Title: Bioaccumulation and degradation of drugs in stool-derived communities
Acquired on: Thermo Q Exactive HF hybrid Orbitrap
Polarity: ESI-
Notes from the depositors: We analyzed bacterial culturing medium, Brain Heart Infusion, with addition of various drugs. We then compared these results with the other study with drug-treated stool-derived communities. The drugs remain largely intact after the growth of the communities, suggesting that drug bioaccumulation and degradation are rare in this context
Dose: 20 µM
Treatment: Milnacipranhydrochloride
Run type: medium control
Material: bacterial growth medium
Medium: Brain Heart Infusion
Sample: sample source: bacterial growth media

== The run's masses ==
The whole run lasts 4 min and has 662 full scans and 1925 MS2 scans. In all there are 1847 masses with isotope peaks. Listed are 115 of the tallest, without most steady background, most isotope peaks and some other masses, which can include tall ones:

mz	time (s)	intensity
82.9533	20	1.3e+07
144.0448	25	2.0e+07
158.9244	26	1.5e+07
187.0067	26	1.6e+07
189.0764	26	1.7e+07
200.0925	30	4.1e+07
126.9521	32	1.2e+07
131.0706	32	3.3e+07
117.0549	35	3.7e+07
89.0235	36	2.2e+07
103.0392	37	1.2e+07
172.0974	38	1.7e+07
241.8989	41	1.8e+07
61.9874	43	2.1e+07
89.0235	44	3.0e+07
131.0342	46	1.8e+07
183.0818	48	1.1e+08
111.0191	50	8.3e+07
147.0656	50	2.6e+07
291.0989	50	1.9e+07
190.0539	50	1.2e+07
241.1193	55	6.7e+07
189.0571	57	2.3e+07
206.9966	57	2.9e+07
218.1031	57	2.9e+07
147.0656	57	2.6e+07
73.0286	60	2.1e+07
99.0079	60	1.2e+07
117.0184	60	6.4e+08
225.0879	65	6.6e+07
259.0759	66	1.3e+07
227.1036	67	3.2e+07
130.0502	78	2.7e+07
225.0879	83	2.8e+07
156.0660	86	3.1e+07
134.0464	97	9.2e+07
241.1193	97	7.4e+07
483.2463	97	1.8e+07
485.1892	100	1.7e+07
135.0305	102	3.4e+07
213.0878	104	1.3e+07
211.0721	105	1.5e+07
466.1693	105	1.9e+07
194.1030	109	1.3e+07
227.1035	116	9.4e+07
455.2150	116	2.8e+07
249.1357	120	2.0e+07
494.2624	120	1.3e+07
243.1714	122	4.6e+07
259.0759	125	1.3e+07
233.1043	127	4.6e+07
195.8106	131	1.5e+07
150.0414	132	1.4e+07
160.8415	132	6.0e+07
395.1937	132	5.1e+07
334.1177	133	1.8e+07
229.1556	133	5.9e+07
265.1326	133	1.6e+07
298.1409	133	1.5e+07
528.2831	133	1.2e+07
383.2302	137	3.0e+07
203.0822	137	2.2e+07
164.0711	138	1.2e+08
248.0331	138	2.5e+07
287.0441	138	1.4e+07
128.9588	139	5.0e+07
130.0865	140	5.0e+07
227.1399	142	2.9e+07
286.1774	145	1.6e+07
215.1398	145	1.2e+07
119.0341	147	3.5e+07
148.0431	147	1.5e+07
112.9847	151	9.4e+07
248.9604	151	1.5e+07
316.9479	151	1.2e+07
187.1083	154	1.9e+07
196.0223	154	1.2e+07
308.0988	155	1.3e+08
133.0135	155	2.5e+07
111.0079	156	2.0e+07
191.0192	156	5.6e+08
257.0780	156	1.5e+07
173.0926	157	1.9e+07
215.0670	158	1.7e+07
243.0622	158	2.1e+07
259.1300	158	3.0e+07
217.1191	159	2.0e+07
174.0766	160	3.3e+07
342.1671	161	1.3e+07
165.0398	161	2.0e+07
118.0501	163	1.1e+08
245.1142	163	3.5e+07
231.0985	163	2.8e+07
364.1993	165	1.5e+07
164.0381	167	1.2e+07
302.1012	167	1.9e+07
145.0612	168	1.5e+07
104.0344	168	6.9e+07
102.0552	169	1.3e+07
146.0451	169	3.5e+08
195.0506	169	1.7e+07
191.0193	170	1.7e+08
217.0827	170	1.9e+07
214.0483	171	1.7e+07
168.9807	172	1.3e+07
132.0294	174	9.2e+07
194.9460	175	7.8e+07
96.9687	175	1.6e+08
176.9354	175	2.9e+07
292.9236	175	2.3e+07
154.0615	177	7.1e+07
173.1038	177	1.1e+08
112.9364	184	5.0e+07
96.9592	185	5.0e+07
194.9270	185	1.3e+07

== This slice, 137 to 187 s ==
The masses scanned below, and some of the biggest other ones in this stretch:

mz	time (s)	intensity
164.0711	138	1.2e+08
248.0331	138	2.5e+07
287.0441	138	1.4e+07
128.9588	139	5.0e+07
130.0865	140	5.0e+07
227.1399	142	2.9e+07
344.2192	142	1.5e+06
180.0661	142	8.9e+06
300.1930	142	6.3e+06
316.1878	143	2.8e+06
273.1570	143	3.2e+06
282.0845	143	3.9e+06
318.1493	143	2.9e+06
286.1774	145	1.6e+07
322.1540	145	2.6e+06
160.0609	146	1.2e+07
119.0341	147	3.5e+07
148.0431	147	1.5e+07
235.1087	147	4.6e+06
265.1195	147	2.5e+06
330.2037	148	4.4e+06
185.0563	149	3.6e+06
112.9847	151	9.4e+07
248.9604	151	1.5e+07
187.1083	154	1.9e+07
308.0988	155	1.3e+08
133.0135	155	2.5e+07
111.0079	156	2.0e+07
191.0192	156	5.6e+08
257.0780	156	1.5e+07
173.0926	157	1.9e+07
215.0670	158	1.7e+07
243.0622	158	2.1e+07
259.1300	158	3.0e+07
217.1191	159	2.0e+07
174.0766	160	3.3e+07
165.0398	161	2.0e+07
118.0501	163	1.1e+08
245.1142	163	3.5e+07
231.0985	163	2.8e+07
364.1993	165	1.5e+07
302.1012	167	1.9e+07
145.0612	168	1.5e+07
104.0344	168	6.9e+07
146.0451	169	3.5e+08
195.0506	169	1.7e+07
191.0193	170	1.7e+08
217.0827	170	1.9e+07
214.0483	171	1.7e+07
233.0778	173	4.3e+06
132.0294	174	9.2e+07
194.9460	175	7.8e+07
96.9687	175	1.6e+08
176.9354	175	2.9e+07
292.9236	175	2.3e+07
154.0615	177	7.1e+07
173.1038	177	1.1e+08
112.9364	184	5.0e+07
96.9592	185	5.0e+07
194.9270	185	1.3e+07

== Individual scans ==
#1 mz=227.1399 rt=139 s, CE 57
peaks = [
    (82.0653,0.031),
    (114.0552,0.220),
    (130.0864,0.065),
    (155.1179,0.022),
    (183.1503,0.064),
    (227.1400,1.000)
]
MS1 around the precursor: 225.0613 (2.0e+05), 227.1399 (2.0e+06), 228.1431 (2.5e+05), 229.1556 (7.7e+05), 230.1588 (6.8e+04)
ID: [M-H]- of C11H20N2O3; a weak lead is H-Ile-Pro-OH, CCC(C)C(N)C(=O)N1CCCC1C(=O)O or something close to it. Likely class: Carboxylic acids and derivatives.
Annotated peaks: 82.0653 C5H8N- | 114.0552 C5H8NO2- | 130.0864 C6H12NO2- (loss of C5H7NO) | 155.1179 C8H15N2O- (loss of C3H4O2) | 183.1503 C10H19N2O- (loss of CO2) | 227.1400 C11H19N2O3- precursor

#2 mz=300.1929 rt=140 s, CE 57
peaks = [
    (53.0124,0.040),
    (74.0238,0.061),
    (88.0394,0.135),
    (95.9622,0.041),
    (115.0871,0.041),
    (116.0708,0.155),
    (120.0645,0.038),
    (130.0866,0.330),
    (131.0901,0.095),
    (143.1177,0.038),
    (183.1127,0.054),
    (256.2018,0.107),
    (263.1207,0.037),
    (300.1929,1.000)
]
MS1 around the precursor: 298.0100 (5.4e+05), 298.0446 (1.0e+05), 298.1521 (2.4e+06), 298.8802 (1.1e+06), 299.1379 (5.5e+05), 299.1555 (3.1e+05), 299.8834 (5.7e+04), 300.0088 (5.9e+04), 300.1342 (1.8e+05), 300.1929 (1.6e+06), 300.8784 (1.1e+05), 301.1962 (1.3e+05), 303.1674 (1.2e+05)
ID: Likely formula C14H27N3O4 ([M-H]-, ion C14H26N3O4-).
Annotated peaks: 74.0238 C2H4NO2- | 88.0394 C3H6NO2- | 115.0871 C5H11N2O- | 116.0708 C5H10NO2- | 120.0645 C4H10NO3- | 130.0866 C6H12NO2- | 143.1177 C7H15N2O- | 183.1127 C9H15N2O2- | 256.2018 C13H26N3O2- (loss of CO2) | 300.1929 C14H26N3O4- precursor
Candidates for C14H27N3O4 [M-H]-, with the chance of each: Ala-Val-Ile, CCC(C)C(NC(=O)C(NC(=O)C(C)N)C(C)C)C(=O)O, p=0.10 | Ala-Val-Leu, CC(C)CC(NC(=O)C(NC(=O)C(C)N)C(C)C)C(=O)O, p=0.08 | not listed, p=0.82

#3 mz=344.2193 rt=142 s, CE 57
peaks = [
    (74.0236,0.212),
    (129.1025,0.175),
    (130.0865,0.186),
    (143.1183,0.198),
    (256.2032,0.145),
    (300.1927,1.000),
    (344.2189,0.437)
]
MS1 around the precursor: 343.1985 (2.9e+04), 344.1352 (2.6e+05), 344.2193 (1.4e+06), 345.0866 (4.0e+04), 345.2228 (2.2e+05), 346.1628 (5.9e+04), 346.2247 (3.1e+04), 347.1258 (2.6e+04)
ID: Likely formula C16H31N3O5 ([M-H]-, ion C16H30N3O5-).
Annotated peaks: 74.0236 C2H4NO2- | 129.1025 C6H13N2O- | 130.0865 C6H12NO2- | 143.1183 C7H15N2O- | 300.1927 C14H26N3O4- (loss of C2H4O) | 344.2189 C16H30N3O5- precursor
Candidates for C16H31N3O5 [M-H]-, with the chance of each: Ile-Ile-Thr, CCC(C)C(N)C(=O)NC(C(=O)NC(C(=O)O)C(C)O)C(C)CC, p=0.08 | Ile-Leu-Thr, CCC(C)C(N)C(=O)NC(CC(C)C)C(=O)NC(C(=O)O)C(C)O, p=0.05 | Leu-Leu-Thr, CC(C)CC(N)C(=O)NC(CC(C)C)C(=O)NC(C(=O)O)C(C)O, p=0.05 | Leu-Ile-Thr, CCC(C)C(NC(=O)C(N)CC(C)C)C(=O)NC(C(=O)O)C(C)O, p=0.05 | not listed, p=0.77

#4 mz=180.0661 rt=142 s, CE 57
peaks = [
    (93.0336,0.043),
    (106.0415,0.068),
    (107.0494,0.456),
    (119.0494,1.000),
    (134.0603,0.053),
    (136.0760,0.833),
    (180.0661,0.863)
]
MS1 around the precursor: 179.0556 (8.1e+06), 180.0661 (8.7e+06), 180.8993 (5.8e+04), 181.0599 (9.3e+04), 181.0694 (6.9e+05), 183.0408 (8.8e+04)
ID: Ion formula C9H10NO3-; adduct and structure open.
Annotated peaks: 93.0336 C6H5O- (loss of C3H5NO2) | 107.0494 C7H7O- (loss of C2H3NO2) | 119.0494 C8H7O- (loss of CH3NO2) | 134.0603 C8H8NO- (loss of CH2O2) | 136.0760 C8H10NO- (loss of CO2) | 180.0661 C9H10NO3- precursor

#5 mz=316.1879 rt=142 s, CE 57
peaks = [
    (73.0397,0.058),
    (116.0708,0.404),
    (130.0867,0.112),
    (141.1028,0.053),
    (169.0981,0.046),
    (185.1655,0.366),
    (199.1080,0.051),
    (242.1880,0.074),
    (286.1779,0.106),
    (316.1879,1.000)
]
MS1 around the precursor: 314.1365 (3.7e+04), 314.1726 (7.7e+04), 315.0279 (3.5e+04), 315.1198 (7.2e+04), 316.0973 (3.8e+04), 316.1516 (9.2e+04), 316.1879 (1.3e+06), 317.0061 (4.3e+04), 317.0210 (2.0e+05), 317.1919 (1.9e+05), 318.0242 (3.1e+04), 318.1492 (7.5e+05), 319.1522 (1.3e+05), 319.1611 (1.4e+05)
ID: Likely formula C14H27N3O5 ([M-H]-, ion C14H26N3O5-).
Annotated peaks: 73.0397 C2H5N2O- | 116.0708 C5H10NO2- | 130.0867 C6H12NO2- | 141.1028 C7H13N2O- | 169.0981 C8H13N2O2- | 185.1655 C10H21N2O- | 199.1080 C9H15N2O3- | 286.1779 C13H24N3O4- (loss of CH2O) | 316.1879 C14H26N3O5- precursor
Candidates for C14H27N3O5 [M-H]-, with the chance of each: Ser-Ile-Val, CCC(C)C(NC(=O)C(N)CO)C(=O)NC(C(=O)O)C(C)C, p=0.17 | Ser-Leu-Val, CC(C)CC(NC(=O)C(N)CO)C(=O)NC(C(=O)O)C(C)C, p=0.16 | not listed, p=0.67

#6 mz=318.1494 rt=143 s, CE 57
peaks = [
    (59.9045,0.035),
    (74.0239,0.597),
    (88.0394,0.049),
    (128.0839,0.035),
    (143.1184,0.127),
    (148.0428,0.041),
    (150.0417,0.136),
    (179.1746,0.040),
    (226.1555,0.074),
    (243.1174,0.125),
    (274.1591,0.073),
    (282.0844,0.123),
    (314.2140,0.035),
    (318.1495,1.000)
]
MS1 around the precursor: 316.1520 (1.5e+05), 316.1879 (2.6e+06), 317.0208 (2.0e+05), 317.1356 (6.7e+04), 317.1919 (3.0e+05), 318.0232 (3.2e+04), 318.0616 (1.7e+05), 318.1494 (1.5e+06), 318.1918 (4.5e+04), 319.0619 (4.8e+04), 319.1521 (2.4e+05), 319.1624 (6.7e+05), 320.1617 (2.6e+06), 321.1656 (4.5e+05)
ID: Likely formula C13H25N3O4S ([M-H]-, ion C13H24N3O4S-).
Annotated peaks: 74.0239 C2H4NO2- | 88.0394 C3H6NO2- | 143.1184 C7H15N2O- | 148.0428 C5H10NO2S- | 226.1555 C11H20N3O2- (loss of C2H4O2S) | 243.1174 C11H19N2O2S- (loss of C2H5NO2) | 274.1591 C12H24N3O2S- (loss of CO2) | 318.1495 C13H24N3O4S- precursor
Candidates for C13H25N3O4S [M-H]-, with the chance of each: Met-Ile-Gly, CCC(C)C(NC(=O)C(N)CCSC)C(=O)NCC(=O)O, p=0.17 | Met-Leu-Gly, CSCCC(N)C(=O)NC(CC(C)C)C(=O)NCC(=O)O, p=0.16 | not listed, p=0.67

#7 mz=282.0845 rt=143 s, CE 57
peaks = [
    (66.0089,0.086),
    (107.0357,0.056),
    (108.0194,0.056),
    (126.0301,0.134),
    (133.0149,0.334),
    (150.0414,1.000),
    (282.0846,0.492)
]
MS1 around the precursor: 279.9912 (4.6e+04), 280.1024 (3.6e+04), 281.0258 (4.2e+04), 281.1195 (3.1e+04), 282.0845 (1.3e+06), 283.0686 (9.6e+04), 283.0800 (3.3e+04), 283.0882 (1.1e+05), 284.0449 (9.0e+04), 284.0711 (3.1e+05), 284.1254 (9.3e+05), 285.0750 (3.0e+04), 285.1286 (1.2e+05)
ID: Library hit: Guanosine; C10H13N5O5; [M-H]-; Nc1nc(=O)c2ncn(C3OC(CO)C(O)C3O)c2[nH]1.
Annotated peaks: 108.0194 C4H2N3O- | 126.0301 C4H4N3O2- | 150.0414 C5H4N5O- (*n1cnc2c(=O)nc(N)[nH]c21) | 282.0846 C10H12N5O5- precursor

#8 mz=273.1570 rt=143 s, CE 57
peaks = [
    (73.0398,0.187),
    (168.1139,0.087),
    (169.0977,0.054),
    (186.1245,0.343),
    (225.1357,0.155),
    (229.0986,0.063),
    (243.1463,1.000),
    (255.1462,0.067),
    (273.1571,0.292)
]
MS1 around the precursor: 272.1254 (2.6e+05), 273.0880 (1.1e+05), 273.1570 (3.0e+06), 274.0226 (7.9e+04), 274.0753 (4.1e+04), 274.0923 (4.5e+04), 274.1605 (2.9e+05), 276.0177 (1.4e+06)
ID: Likely formula C11H22N4O4 ([M-H]-, ion C11H21N4O4-).
Annotated peaks: 73.0398 C2H5N2O- | 168.1139 C8H14N3O- | 169.0977 C8H13N2O2- | 186.1245 C8H16N3O2- (loss of C3H5NO2) | 225.1357 C10H17N4O2- (loss of CH4O2) | 243.1463 C10H19N4O3- (loss of CH2O) | 255.1462 C11H19N4O3- (loss of H2O) | 273.1571 C11H21N4O4- precursor
Candidates for C11H22N4O4 [M-H]-, with the chance of each: CC(C)CC(NC(=O)C(N)CO)C(=O)NCC(N)=O, p=0.23 | CCC(C)C(NC(=O)C(N)CO)C(=O)NCC(N)=O (in silico), p=0.03 | not listed, p=0.74

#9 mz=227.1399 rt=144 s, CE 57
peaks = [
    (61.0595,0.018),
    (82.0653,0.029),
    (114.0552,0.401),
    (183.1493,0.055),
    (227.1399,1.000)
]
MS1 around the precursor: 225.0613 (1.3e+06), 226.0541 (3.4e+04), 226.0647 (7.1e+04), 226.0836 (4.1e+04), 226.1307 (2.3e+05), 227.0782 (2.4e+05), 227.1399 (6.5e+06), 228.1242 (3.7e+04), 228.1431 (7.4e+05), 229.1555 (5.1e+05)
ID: Likely formula C11H20N2O3 ([M-H]-, ion C11H19N2O3-).
Annotated peaks: 82.0653 C5H8N- | 114.0552 C5H8NO2- | 183.1493 C10H19N2O- (loss of CO2) | 227.1399 C11H19N2O3- precursor

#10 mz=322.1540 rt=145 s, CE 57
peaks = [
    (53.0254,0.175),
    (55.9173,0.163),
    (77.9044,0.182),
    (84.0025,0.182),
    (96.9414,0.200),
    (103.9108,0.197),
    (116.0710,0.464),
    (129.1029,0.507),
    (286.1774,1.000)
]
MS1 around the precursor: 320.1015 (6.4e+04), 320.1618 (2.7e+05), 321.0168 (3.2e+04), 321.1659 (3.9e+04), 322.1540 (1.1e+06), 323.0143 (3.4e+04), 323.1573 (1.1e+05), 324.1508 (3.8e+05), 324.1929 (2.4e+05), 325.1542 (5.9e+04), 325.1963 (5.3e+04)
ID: Likely formula C13H25N3O4 ([M+Cl]-, ion C13H25ClN3O4-).
Annotated peaks: 116.0710 C5H10NO2- | 129.1029 C6H13N2O- | 286.1774 C13H24N3O4- (loss of HCl)
Candidates for C13H25N3O4 [M+Cl]-, with the chance of each: Ile-Gly-Val, CCC(C)C(N)C(=O)NCC(=O)NC(C(=O)O)C(C)C, p=0.11 | Leu-Gly-Val, CC(C)CC(N)C(=O)NCC(=O)NC(C(=O)O)C(C)C, p=0.10 | not listed, p=0.79

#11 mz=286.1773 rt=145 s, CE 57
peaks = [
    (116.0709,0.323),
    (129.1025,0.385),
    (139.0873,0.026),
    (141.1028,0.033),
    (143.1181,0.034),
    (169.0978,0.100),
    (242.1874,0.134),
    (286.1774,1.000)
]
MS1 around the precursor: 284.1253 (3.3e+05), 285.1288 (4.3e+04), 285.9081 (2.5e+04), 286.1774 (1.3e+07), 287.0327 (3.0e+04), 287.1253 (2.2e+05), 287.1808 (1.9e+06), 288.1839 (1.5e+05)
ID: Appears at about the same time as scan 10, and together they fit one molecule, C13H25N3O4, as [M+Cl]- there and [M-H]- here. That would make the ion C13H24N3O4-.
Annotated peaks: 116.0709 C5H10NO2- | 129.1025 C6H13N2O- | 139.0873 C7H11N2O- | 141.1028 C7H13N2O- | 143.1181 C7H15N2O- | 169.0978 C8H13N2O2- | 242.1874 C12H24N3O2- (loss of CO2) | 286.1774 C13H24N3O4- precursor

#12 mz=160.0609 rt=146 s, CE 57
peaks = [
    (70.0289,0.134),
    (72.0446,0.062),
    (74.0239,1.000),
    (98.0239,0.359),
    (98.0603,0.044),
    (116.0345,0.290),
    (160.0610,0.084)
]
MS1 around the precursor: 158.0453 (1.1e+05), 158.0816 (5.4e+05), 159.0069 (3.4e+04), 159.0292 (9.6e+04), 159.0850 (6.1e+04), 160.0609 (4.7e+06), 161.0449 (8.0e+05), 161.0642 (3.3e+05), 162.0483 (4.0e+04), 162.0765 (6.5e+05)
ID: C6H11NO4, [M-H]-, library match (level 2). SMILES CC(=O)NC(C(=O)O)C(C)O.
Annotated peaks: 70.0289 C3H4NO- (loss of C3H6O3) | 72.0446 C3H6NO- (loss of C3H4O3) | 74.0239 C2H4NO2- glycinate | 98.0239 C4H4NO2- (loss of C2H6O2) | 116.0345 C4H6NO3- (loss of C2H4O) | 160.0610 C6H10NO4- precursor

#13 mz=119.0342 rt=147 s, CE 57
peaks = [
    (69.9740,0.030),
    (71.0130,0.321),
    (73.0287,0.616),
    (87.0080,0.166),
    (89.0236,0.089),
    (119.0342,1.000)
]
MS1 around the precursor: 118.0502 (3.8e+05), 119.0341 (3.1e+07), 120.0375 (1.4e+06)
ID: Ion formula C4H7O4-; adduct and structure open.
Annotated peaks: 71.0130 C3H3O2- (loss of CH4O2) | 73.0287 C3H5O2- (loss of CH2O2) | 87.0080 C3H3O3- (loss of CH4O) | 89.0236 C3H5O3- (loss of CH2O) | 119.0342 C4H7O4- precursor

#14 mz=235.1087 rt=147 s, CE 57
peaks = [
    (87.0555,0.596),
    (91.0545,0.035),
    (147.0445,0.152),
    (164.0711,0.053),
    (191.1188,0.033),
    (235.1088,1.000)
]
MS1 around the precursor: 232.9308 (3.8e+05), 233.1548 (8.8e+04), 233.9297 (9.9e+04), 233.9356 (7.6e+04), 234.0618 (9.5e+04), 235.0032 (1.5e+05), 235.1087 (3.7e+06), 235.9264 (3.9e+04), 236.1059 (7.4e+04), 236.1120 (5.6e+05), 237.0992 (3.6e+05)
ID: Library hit: Ala-phe; C12H16N2O3; [M-H]-; CC(N)C(=O)NC(Cc1ccccc1)C(=O)O.
Annotated peaks: 87.0555 C3H7N2O- | 91.0545 C7H7- (*Cc1ccccc1) | 147.0445 C9H7O2- (*C(Cc1ccccc1)C(=O)O) | 164.0711 C9H10NO2- (*NC(Cc1ccccc1)C(=O)O) | 191.1188 C11H15N2O- (loss of CO2) | 235.1088 C12H15N2O3- precursor

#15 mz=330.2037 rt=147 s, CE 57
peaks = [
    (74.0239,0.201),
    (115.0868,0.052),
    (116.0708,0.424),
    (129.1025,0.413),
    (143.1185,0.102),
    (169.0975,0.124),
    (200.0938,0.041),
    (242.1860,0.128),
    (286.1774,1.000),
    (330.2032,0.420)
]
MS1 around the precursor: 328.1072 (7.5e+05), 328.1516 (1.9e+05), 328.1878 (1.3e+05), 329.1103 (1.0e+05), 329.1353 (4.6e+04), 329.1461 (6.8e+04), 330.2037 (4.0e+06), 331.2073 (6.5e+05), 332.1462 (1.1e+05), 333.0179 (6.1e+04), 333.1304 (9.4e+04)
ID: Likely formula C15H29N3O5 ([M-H]-, ion C15H28N3O5-).
Annotated peaks: 74.0239 C2H4NO2- | 115.0868 C5H11N2O- | 116.0708 C5H10NO2- | 129.1025 C6H13N2O- | 143.1185 C7H15N2O- | 169.0975 C8H13N2O2- | 242.1860 C12H24N3O2- (loss of C3H4O3) | 286.1774 C13H24N3O4- (loss of C2H4O) | 330.2032 C15H28N3O5- precursor
Candidates for C15H29N3O5 [M-H]-, with the chance of each: Leu-Thr-Val, CC(C)CC(N)C(=O)NC(C(=O)NC(C(=O)O)C(C)C)C(C)O, p=0.15 | Ile-Thr-Val, CCC(C)C(N)C(=O)NC(C(=O)NC(C(=O)O)C(C)C)C(C)O, p=0.11 | not listed, p=0.74

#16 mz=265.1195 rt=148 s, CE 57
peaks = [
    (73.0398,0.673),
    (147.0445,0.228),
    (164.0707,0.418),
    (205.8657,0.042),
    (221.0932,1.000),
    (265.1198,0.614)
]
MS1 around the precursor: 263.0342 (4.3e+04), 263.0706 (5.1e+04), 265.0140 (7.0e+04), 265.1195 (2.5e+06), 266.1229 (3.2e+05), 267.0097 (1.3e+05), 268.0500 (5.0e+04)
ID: H-Thr-Phe-OH, CC(O)C(N)C(=O)NC(Cc1ccccc1)C(=O)O or a close isomer (C13H18N2O4, [M-H]-).
Annotated peaks: 73.0398 C2H5N2O- | 147.0445 C9H7O2- | 164.0707 C9H10NO2- | 221.0932 C11H13N2O3- (loss of C2H4O) | 265.1198 C13H17N2O4- precursor

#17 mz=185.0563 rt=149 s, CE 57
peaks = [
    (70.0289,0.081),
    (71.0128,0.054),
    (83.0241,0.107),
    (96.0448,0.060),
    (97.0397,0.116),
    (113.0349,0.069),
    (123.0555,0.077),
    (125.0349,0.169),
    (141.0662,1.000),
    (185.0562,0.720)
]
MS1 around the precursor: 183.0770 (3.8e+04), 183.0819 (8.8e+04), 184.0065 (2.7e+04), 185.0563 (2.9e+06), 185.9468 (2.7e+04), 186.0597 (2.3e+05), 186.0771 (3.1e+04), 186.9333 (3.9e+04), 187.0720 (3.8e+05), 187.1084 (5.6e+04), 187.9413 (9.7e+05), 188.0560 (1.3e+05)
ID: Ion formula C7H9N2O4-; adduct and structure open.
Annotated peaks: 70.0289 C3H4NO- | 71.0128 C3H3O2- | 83.0241 C3H3N2O- | 96.0448 C5H6NO- (loss of C2H3NO3) | 97.0397 C4H5N2O- (loss of C3H4O3) | 113.0349 C4H5N2O2- (loss of C3H4O2) | 123.0555 C6H7N2O- (loss of CH2O3) | 125.0349 C5H5N2O2- (loss of C2H4O2) | 141.0662 C6H9N2O2- (loss of CO2) | 185.0562 C7H9N2O4- precursor

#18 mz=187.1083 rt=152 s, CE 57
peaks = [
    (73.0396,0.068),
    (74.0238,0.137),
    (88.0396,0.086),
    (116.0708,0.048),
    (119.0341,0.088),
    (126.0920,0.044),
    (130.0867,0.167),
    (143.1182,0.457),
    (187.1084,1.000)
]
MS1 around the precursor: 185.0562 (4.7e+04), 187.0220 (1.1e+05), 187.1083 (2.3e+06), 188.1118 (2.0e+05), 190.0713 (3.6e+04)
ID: Likely formula C8H16N2O3 ([M-H]-, ion C8H15N2O3-).
Annotated peaks: 73.0396 C2H5N2O- | 74.0238 C2H4NO2- | 88.0396 C3H6NO2- (loss of C5H9NO) | 116.0708 C5H10NO2- (loss of C3H5NO) | 126.0920 C7H12NO- (loss of CH3NO2) | 130.0867 C6H12NO2- (loss of C2H3NO) | 143.1182 C7H15N2O- (loss of CO2) | 187.1084 C8H15N2O3- precursor
Candidates for C8H16N2O3 [M-H]-, with the chance of each: Gly-Leu, CC(C)CC(NC(=O)CN)C(=O)O, p=0.45 | Ala-Val, CC(N)C(=O)NC(C(=O)O)C(C)C, p=0.09 | Gly-Ile, CCC(C)C(NC(=O)CN)C(=O)O, p=0.06 | not listed, p=0.40

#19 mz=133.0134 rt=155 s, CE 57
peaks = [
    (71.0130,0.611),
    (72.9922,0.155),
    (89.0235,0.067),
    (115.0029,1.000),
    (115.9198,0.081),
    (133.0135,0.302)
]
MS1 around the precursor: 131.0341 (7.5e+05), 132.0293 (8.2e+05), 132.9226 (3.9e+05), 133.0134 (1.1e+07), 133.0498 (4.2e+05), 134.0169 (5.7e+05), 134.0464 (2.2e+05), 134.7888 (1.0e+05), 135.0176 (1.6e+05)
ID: Ion formula C4H5O5-; adduct and structure open.
Annotated peaks: 71.0130 C3H3O2- (loss of CH2O3) | 72.9922 C2HO3- (loss of C2H4O2) | 89.0235 C3H5O3- (loss of CO2) | 115.0029 C4H3O4- (loss of H2O) | 133.0135 C4H5O5- precursor

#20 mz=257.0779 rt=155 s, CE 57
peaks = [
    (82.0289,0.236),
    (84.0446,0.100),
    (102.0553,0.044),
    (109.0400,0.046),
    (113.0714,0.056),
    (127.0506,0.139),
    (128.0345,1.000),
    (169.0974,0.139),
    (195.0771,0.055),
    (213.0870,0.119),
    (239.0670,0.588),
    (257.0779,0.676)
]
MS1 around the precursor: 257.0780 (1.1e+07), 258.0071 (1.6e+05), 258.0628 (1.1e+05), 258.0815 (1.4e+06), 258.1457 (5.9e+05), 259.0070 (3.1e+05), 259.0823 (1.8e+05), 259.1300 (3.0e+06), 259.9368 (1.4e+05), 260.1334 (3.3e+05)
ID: Ion formula C10H13N2O6-; adduct and structure open.
Annotated peaks: 82.0289 C4H4NO- | 84.0446 C4H6NO- | 102.0553 C4H8NO2- | 109.0400 C5H5N2O- | 113.0714 C5H9N2O- | 127.0506 C5H7N2O2- | 128.0345 C5H6NO3- | 169.0974 C8H13N2O2- (loss of C2O4) | 195.0771 C9H11N2O3- (loss of CH2O3) | 213.0870 C9H13N2O4- (loss of CO2) | 239.0670 C10H11N2O5- (loss of H2O) | 257.0779 C10H13N2O6- precursor

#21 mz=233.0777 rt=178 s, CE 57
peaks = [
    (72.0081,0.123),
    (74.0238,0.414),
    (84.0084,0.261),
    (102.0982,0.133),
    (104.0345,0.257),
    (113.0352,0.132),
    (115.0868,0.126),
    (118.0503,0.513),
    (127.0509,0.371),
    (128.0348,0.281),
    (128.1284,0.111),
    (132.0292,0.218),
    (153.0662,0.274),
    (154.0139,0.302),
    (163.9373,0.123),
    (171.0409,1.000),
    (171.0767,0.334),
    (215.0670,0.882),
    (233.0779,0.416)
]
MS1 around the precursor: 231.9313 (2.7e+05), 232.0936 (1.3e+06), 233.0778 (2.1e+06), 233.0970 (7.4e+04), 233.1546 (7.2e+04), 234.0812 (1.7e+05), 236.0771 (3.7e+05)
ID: Likely formula C8H14N2O6 ([M-H]-, ion C8H13N2O6-).
Annotated peaks: 72.0081 C2H2NO2- | 74.0238 C2H4NO2- | 84.0084 C3H2NO2- | 104.0345 C3H6NO3- | 113.0352 C4H5N2O2- | 115.0868 C5H11N2O- | 118.0503 C4H8NO3- | 127.0509 C5H7N2O2- | 128.0348 C5H6NO3- | 132.0292 C4H6NO4- | 153.0662 C7H9N2O2- (loss of CH4O4) | 154.0139 C6H4NO4- | 171.0409 C6H7N2O4- (loss of C2H6O2) | 171.0767 C7H11N2O3- (loss of CH2O3) | 215.0670 C8H11N2O5- (loss of H2O) | 233.0779 C8H13N2O6- precursor
Candidates for C8H14N2O6 [M-H]-, with the chance of each: aspartylthreonine, CC(O)C(NC(=O)C(N)CC(=O)O)C(=O)O, p=0.35 | H-glu-ser-oh, NC(CCC(=O)O)C(=O)NC(CO)C(=O)O, p=0.04 | beta-aspartyl-threonine, CC(O)C(NC(=O)CC(N)C(=O)O)C(=O)O, p=0.03 | not listed, p=0.58

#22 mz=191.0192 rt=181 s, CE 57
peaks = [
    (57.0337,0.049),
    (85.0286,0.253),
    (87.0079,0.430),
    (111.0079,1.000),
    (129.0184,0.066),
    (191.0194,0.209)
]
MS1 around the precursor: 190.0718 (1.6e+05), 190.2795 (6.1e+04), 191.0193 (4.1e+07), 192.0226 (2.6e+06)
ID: Citric acid, C6H8O7, [M-H]-, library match (level 2). SMILES O=C(O)CC(O)(CC(=O)O)C(=O)O.
Annotated peaks: 57.0337 C3H5O- | 85.0286 C4H5O2- | 87.0079 C3H3O3- | 111.0079 C5H3O3- (loss of CH4O4) | 129.0184 C5H5O4- (loss of CH2O3) | 191.0194 C6H7O7- precursor

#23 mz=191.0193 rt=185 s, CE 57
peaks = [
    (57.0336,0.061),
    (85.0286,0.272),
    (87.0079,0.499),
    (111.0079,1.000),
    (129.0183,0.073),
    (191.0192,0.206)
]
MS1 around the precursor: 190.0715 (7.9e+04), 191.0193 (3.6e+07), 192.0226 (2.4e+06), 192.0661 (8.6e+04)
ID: Citric acid, C6H8O7, [M-H]-, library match (level 2). SMILES C(=O)(O)C(O)(CC(=O)O)CC(=O)O.
Annotated peaks: 57.0336 C3H5O- | 85.0286 C4H5O2- | 87.0079 C3H3O3- | 111.0079 C5H3O3- (loss of CH4O4) | 129.0183 C5H5O4- (loss of CH2O3) | 191.0192 C6H7O7- precursor

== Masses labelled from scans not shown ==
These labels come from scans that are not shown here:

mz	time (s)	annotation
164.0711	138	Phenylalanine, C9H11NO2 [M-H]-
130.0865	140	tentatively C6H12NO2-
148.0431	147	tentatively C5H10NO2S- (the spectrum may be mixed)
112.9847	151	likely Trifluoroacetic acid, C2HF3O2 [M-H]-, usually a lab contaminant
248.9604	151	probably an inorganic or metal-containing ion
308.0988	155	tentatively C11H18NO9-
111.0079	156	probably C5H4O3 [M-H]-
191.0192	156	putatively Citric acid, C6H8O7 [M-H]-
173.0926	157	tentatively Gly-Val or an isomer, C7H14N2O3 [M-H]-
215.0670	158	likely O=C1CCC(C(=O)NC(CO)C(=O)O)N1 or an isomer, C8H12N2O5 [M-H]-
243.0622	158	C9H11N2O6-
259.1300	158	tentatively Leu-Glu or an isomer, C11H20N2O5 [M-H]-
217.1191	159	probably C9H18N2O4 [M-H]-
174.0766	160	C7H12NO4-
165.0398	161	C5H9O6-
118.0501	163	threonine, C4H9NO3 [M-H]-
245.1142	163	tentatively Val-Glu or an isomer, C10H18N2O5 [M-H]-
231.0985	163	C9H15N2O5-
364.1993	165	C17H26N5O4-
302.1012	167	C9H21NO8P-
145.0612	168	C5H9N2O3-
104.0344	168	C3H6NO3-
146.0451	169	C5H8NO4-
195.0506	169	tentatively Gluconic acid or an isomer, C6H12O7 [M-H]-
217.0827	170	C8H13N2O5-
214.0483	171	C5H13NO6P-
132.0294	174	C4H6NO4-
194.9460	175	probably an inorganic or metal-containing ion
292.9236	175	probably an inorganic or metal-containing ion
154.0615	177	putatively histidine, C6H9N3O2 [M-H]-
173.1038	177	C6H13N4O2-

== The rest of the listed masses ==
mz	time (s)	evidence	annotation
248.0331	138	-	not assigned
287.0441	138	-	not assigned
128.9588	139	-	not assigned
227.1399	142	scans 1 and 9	tentatively H-Ile-Pro-OH or an isomer, C11H20N2O3 [M-H]-
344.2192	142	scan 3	probably C16H31N3O5 [M-H]-
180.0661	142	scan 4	C9H10NO3-
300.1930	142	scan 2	probably C14H27N3O4 [M-H]-
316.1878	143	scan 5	probably C14H27N3O5 [M-H]-
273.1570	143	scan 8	probably C11H22N4O4 [M-H]-
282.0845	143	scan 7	putatively Guanosine, C10H13N5O5 [M-H]-
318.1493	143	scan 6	probably C13H25N3O4S [M-H]-
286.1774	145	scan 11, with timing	probably [M-H]- of the molecule that gives 322.1540 (C13H25N3O4)
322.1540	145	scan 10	probably C13H25N3O4 [M+Cl]-
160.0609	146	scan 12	putatively CC(=O)NC(C(=O)O)C(C)O, C6H11NO4 [M-H]-
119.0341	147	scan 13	C4H7O4-
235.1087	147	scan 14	putatively Ala-phe, C12H16N2O3 [M-H]-
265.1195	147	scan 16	H-Thr-Phe-OH or an isomer, C13H18N2O4 [M-H]-
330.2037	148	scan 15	probably C15H29N3O5 [M-H]-
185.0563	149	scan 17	C7H9N2O4-
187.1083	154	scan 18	probably C8H16N2O3 [M-H]-
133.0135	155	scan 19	C4H5O5-
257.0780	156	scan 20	C10H13N2O6-
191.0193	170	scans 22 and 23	putatively Citric acid, C6H8O7 [M-H]-
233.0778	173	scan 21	probably C8H14N2O6 [M-H]-
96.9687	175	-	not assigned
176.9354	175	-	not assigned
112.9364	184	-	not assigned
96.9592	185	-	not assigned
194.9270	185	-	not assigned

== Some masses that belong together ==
- At 145 s, 2 masses probably come from one molecule, C13H25N3O4: 322.1540 [M+Cl]- and 286.1774 [M-H]-.